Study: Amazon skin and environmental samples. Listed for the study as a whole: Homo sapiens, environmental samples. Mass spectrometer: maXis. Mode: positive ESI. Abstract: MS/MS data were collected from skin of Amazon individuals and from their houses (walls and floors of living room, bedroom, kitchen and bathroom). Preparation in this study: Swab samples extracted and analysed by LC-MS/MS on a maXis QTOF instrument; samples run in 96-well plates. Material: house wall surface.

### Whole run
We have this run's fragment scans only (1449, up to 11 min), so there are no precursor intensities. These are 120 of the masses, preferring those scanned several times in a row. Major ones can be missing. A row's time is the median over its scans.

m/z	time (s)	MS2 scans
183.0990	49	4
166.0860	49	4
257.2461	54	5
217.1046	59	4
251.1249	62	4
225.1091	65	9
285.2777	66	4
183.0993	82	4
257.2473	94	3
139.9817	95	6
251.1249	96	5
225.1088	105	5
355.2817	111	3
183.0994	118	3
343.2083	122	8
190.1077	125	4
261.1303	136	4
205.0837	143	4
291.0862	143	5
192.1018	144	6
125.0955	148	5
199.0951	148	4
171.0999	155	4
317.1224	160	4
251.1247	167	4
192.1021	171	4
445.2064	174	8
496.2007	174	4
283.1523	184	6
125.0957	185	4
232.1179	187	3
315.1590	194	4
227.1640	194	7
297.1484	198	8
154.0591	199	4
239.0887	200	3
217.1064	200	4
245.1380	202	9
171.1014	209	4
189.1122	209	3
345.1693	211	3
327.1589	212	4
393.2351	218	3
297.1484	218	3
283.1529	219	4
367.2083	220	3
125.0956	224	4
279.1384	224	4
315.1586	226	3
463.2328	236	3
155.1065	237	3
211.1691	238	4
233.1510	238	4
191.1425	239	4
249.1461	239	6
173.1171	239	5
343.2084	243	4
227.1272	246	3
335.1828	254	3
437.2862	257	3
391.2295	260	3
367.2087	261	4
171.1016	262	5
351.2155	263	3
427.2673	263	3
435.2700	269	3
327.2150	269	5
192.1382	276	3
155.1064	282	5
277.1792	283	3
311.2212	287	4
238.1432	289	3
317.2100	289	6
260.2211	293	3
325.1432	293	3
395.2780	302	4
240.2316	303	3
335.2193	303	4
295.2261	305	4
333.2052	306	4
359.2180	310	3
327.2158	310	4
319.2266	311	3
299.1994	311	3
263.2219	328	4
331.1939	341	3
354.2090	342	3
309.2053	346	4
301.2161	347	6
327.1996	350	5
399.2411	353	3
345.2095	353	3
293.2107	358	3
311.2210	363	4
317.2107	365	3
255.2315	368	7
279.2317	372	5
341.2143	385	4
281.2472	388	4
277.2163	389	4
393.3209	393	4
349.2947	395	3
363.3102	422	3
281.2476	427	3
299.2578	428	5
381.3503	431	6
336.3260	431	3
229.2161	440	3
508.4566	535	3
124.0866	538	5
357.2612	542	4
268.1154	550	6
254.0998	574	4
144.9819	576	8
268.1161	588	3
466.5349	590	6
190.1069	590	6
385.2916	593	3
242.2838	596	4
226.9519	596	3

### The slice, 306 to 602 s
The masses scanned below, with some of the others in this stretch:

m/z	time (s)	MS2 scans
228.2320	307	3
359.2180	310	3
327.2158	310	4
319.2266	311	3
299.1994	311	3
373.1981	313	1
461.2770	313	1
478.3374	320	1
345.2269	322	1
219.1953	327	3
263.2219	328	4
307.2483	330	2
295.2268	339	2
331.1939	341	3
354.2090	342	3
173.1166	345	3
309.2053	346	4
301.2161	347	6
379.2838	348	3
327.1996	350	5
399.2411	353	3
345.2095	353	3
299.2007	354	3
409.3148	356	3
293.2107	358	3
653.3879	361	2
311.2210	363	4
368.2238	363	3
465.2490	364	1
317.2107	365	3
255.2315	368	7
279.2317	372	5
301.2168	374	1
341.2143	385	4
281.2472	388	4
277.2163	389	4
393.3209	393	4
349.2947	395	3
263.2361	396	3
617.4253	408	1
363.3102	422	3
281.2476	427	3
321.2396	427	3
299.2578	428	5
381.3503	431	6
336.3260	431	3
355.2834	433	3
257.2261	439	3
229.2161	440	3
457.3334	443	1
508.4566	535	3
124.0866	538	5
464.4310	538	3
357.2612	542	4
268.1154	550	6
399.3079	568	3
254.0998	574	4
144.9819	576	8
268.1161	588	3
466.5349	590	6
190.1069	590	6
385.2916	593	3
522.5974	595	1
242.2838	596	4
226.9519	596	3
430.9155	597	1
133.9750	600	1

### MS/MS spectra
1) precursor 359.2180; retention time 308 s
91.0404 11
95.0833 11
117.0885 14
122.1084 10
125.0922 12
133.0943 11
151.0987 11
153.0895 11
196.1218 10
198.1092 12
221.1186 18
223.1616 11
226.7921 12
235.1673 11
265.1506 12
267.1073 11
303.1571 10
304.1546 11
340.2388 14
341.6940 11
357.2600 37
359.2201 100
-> Ion formula probably C20H32NaO4+. This spectrum alone may not be enough to confirm it.

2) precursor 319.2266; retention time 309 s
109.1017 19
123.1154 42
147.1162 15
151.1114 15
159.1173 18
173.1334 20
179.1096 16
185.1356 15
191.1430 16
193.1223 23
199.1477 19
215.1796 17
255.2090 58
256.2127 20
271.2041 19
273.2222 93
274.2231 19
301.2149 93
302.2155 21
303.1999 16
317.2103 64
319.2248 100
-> Ion formula C20H31O3+; adduct and structure open.

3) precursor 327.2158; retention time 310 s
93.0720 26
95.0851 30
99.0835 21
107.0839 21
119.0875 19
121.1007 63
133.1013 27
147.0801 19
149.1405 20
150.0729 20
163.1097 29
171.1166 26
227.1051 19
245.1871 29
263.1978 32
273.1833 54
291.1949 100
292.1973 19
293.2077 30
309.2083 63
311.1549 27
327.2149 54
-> Ion formula probably C18H31O5+. Much of the strong signal is not assigned to this ion.

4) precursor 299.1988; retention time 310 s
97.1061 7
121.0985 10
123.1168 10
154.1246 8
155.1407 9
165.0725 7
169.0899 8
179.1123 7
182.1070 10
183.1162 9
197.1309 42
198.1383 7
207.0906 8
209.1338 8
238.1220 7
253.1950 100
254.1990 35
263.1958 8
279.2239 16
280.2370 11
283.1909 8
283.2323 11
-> Ion formula probably C20H27O2+. This scan alone may not settle the call.

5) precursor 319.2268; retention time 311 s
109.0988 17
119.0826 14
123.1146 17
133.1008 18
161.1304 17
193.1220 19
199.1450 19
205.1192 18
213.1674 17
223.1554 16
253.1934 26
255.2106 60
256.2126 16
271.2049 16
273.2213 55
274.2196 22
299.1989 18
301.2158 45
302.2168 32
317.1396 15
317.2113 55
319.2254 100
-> Ion formula probably C20H31O3+. This scan alone may not settle the call.

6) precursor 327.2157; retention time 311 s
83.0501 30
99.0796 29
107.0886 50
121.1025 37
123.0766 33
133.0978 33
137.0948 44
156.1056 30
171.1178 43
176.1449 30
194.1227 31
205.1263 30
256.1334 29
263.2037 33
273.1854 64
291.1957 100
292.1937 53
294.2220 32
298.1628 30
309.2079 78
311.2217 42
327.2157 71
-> Ion formula probably C18H31O5+. Much of the strong signal is not assigned to this ion.

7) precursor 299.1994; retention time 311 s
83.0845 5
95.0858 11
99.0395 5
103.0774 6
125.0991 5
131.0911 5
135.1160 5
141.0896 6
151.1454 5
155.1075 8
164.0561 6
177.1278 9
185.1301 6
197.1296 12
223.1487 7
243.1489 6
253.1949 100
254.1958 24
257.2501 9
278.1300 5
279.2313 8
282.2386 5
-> Ion formula probably C20H27O2+. This scan alone may not settle the call.
Peaks: m/z 253.1949 C19H25+; m/z 223.1487 C17H19+; m/z 177.1278 C12H17O+; m/z 155.1075 C9H15O2+; m/z 135.1160 C10H15+; m/z 95.0858 C7H11+; m/z 83.0845 C6H11+

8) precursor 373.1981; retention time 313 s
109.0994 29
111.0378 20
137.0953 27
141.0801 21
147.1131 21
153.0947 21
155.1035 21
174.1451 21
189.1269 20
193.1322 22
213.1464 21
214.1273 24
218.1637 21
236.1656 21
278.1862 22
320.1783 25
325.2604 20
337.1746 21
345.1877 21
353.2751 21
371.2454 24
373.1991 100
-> Ion formula probably C20H30NaO5+. Much of the strong signal is not assigned to this ion.

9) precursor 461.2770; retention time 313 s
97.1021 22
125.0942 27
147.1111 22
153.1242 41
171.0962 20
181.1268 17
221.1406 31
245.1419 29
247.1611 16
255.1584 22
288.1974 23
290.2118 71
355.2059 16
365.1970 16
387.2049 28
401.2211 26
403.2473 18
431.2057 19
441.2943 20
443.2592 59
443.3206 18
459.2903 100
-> Low-mass fragments fit 97.1021 C7H13+.

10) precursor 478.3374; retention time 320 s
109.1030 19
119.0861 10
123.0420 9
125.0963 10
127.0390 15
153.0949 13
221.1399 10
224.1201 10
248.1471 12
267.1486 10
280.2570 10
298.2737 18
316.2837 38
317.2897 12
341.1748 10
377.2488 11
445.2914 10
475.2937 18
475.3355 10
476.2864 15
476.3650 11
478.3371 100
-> Mass differences fit C6H10O5 to 316.2837, C6H12O6 to 298.2737. Low-mass fragments fit 119.0861 C9H11+.

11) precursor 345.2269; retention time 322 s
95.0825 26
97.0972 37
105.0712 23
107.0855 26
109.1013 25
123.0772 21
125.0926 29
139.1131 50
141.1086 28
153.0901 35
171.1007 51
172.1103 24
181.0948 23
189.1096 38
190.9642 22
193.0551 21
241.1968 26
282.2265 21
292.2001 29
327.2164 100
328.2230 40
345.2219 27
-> Ion formula probably C18H33O6+.

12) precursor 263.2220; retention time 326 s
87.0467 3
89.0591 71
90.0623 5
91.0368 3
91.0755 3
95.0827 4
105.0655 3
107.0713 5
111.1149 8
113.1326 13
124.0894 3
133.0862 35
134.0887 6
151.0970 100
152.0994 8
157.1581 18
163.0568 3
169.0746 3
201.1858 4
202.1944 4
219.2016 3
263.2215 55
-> Likely formula C14H30O4 ([M+H]+, ion C14H31O4+). Class: Organooxygen compounds.
Possible structures for C14H30O4 [M+H]+ (probability): 2-[2-(2-octoxyethoxy)ethoxy]ethanol, CCCCCCCCOCCOCCOCCO (50%); 2-[2-[2-(2-ethylhexoxy)ethoxy]ethoxy]ethanol, CCCCC(CC)COCCOCCOCCO (4%); other (46%)
Peaks: m/z 263.2215 C14H31O4+ (precursor); m/z 201.1858 C12H25O2+; m/z 157.1581 C10H21O+; m/z 151.0970 C6H15O4+; m/z 113.1326 C8H17+; m/z 107.0713 C4H11O3+

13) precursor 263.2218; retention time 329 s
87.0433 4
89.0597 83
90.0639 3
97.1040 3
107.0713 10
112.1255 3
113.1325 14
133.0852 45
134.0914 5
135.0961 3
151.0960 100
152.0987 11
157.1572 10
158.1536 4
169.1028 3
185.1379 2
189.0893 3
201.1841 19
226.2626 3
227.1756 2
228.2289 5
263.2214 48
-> Likely formula C14H30O4 ([M+H]+, ion C14H31O4+).
Possible structures for C14H30O4 [M+H]+ (probability): 2-[2-(2-octoxyethoxy)ethoxy]ethanol, CCCCCCCCOCCOCCOCCO (50%); 2-[2-[2-(2-ethylhexoxy)ethoxy]ethoxy]ethanol, CCCCC(CC)COCCOCCOCCO (4%); other (46%)
Peaks: m/z 263.2214 C14H31O4+ (precursor); m/z 201.1841 C12H25O2+; m/z 151.0960 C6H15O4+; m/z 113.1325 C8H17+; m/z 107.0713 C4H11O3+; m/z 87.0433 C4H7O2+

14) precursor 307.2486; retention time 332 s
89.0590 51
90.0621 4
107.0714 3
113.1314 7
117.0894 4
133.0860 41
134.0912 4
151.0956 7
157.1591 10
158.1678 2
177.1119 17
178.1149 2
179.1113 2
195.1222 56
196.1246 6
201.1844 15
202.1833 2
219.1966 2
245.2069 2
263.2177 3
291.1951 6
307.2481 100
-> Ion formula C16H35O5+; adduct and structure open.
Peaks: m/z 307.2481 C16H35O5+ (precursor); m/z 201.1844 C12H25O2+; m/z 195.1222 C8H19O5+; m/z 177.1119 C8H17O4+; m/z 157.1591 C10H21O+; m/z 151.0956 C6H15O4+; m/z 133.0860 C6H13O3+; m/z 89.0590 C4H9O2+

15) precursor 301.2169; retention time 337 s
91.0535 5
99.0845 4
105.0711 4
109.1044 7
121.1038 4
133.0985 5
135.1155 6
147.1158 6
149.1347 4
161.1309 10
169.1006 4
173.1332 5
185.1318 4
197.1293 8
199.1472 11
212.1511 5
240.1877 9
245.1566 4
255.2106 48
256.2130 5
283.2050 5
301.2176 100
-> Ion formula C20H29O2+; adduct and structure open.
Peaks: m/z 301.2176 C20H29O2+ (precursor); m/z 283.2050 C20H27O+; m/z 255.2106 C19H27+; m/z 240.1877 C18H24+•; m/z 199.1472 C15H19+; m/z 185.1318 C14H17+; m/z 173.1332 C13H17+; m/z 169.1006 C13H13+; m/z 147.1158 C11H15+; m/z 91.0535 C7H7+

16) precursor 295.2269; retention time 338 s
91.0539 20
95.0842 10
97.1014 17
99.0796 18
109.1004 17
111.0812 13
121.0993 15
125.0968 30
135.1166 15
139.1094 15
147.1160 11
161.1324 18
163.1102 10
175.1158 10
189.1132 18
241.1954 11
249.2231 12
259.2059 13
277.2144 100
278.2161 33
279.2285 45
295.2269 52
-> Ion formula C18H31O3+; adduct and structure open.
Peaks: m/z 295.2269 C18H31O3+ (precursor); m/z 277.2144 C18H29O2+; m/z 259.2059 C18H27O+; m/z 241.1954 C18H25+; m/z 161.1324 C12H17+; m/z 147.1160 C11H15+; m/z 135.1166 C10H15+; m/z 125.0968 C8H13O+; m/z 111.0812 C7H11O+; m/z 109.1004 C8H13+; m/z 99.0796 C6H11O+; m/z 97.1014 C7H13+; m/z 91.0539 C7H7+

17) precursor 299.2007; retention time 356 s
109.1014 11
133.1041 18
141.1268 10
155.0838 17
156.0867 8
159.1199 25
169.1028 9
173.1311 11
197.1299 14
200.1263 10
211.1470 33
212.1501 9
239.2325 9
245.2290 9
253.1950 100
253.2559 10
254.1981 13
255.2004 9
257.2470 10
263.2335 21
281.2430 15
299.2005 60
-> Ion formula C20H27O2+; adduct and structure open.
Possible structures for C20H28O3 [M+H-H2O]+ (probability): CC(C)c1ccc2c(c1)C(O)CC1C(C)(C(=O)O)CCCC21C (21%); other (79%)
Peaks: m/z 299.2005 C20H27O2+ (precursor); m/z 253.1950 C19H25+; m/z 211.1470 C16H19+; m/z 141.1268 C9H17O+; m/z 109.1014 C8H13+

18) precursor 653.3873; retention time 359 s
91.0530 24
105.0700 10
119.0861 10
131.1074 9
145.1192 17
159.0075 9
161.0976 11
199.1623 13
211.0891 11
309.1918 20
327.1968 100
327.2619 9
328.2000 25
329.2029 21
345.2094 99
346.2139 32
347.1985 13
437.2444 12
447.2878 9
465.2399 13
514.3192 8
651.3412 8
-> Ion formula probably C36H61O6S2+. This scan alone may not settle the call.
Peaks: m/z 347.1985 C24H27O2+; m/z 345.2094 C18H33O4S+; m/z 309.1918 C15H33O2S2+; m/z 131.1074 C7H15O2+; m/z 119.0861 C9H11+; m/z 105.0700 C8H9+

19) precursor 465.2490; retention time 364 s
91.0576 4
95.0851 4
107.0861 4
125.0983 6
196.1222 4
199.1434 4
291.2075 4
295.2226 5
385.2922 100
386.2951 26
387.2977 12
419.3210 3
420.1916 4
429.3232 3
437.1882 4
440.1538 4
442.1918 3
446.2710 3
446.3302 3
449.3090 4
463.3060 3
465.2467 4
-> [M+Na]+ of C20H42O8S; a weak lead is CCCCCCCCCCCCOCCOCCOCCOCCOS(=O)(=O)O or something close to it. Another ion of the same compound would help confirm this.
Peaks: m/z 465.2467 C20H42NaO8S+ (precursor); m/z 385.2922 C20H42NaO5+; m/z 295.2226 C16H32NaO3+; m/z 107.0861 C8H11+; m/z 95.0851 C7H11+

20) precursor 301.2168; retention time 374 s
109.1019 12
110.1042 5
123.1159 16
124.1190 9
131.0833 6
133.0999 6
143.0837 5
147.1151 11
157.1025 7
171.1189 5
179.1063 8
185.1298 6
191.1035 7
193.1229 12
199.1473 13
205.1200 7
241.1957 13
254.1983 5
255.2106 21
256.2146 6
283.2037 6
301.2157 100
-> Ion formula C20H29O2+; adduct and structure open.

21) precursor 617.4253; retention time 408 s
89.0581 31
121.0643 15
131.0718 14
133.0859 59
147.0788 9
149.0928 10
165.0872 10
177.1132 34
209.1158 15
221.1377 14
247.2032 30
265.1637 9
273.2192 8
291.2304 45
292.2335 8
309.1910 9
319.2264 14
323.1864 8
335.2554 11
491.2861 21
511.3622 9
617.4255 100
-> [M+H]+ of C33H60O10; probably Nonoxynol-9, CCCCCCCCCc1ccc(OCCOCCOCCOCCOCCOCCOCCOCCOCCO)cc1 or a near isomer.
Possible structures for C33H60O10 [M+H]+ (probability): Nonoxynol-9, CCCCCCCCCc1ccc(OCCOCCOCCOCCOCCOCCOCCOCCOCCO)cc1 (36%); CCC(C)CC(C)(CC)c1ccc(OCCOCCOCCOCCOCCOCCOCCOCCOCCO)cc1 (13%); CCC(C)CCC(CC)c1ccc(OCCOCCOCCOCCOCCOCCOCCOCCOCCO)cc1 (9%); CCCCCCC(C)(C)c1ccc(OCCOCCOCCOCCOCCOCCOCCOCCOCCO)cc1 (6%); other (36%)
Peaks: m/z 617.4255 C33H61O10+ (precursor); m/z 511.3622 C29H51O7+; m/z 491.2861 C24H43O10+; m/z 323.1864 C18H27O5+; m/z 319.2264 C20H31O3+; m/z 309.1910 C14H29O7+; m/z 291.2304 C19H31O2+; m/z 265.1637 C12H25O6+; m/z 221.1377 C10H21O5+; m/z 177.1132 C8H17O4+; m/z 133.0859 C6H13O3+; m/z 121.0643 C8H9O+

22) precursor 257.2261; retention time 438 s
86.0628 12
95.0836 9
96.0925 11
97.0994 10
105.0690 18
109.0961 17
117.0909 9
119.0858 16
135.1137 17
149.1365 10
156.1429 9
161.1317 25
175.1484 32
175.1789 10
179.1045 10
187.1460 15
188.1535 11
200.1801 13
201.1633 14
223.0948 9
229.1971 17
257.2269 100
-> Ion formula probably C19H29+.

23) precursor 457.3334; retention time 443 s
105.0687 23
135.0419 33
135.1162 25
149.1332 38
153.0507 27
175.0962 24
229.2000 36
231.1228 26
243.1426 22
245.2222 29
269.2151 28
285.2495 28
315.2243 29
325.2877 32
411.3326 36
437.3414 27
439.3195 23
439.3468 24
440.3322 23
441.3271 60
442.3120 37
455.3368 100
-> Ion formula probably C29H45O4+. This scan alone may not settle the call. Much of the strong signal is not assigned to this ion.

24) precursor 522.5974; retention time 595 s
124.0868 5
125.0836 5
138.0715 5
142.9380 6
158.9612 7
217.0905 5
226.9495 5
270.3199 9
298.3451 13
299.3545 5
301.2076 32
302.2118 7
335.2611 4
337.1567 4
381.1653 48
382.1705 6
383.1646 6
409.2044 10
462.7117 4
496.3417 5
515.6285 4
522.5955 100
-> Ion formula probably C36H76N+.

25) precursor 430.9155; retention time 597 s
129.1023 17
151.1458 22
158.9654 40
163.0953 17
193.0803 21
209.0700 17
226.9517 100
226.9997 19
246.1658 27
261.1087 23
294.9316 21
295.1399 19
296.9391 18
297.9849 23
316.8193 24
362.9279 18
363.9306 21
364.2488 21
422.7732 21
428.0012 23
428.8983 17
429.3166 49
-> Reads as salt cluster ion. This scan alone may not settle the call.

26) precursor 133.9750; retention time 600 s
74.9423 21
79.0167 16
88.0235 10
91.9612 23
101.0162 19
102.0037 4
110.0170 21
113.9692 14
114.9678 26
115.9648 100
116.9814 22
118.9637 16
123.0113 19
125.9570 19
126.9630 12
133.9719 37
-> Mass differences fit H2O to 115.9648, HF to 113.9692.

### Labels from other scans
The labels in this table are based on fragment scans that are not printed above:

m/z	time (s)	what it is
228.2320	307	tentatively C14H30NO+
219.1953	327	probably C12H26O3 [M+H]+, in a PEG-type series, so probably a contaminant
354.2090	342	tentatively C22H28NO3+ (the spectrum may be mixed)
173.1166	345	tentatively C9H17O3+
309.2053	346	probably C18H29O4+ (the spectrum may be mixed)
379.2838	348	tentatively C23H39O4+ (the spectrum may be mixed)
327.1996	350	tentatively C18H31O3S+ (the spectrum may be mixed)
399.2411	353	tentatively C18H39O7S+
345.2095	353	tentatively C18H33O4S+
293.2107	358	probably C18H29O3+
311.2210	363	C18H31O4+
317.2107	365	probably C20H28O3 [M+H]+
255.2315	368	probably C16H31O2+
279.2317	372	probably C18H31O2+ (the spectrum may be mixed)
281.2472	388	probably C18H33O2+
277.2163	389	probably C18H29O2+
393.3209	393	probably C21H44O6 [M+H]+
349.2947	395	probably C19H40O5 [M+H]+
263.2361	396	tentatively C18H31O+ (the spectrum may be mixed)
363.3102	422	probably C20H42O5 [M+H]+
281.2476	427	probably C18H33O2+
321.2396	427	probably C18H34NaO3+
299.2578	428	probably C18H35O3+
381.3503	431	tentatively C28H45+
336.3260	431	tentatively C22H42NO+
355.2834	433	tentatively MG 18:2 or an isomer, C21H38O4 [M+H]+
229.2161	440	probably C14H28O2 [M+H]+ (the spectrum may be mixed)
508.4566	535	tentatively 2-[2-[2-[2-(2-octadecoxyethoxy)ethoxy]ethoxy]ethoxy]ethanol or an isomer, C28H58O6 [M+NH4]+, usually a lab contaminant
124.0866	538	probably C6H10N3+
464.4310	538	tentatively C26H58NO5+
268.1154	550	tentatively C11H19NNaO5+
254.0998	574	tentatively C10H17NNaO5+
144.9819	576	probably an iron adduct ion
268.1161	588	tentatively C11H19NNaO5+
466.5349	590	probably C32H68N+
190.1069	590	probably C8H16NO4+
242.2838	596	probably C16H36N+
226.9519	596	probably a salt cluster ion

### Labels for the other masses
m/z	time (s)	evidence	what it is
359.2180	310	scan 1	tentatively C20H32NaO4+
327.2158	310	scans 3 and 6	tentatively C18H31O5+ (the spectrum may be mixed)
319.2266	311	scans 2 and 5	probably C20H31O3+
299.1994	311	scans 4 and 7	tentatively C20H27O2+
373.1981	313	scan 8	tentatively C20H30NaO5+ (the spectrum may be mixed)
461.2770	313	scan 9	no label
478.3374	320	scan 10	no label
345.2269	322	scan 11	tentatively C18H33O6+
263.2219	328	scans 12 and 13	probably C14H30O4 [M+H]+, in a PEG-type series, so probably a contaminant
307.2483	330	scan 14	C16H35O5+, in a PEG-type series, so probably a contaminant
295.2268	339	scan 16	C18H31O3+
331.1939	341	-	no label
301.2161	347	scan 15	C20H29O2+
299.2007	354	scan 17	C20H27O2+
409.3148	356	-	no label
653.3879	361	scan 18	tentatively C36H61O6S2+
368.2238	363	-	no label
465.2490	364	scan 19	tentatively CCCCCCCCCCCCOCCOCCOCCOCCOS(=O)(=O)O or an isomer, C20H42O8S [M+Na]+, usually a lab contaminant
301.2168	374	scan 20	probably C20H29O2+
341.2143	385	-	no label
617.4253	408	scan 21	likely Nonoxynol-9 or an isomer, C33H60O10 [M+H]+, usually a lab contaminant
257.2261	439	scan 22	tentatively C19H29+
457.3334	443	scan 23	tentatively C29H45O4+ (the spectrum may be mixed)
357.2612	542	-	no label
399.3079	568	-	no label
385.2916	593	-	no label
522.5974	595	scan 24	tentatively C36H76N+
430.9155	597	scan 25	probably a salt cluster ion
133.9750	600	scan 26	no label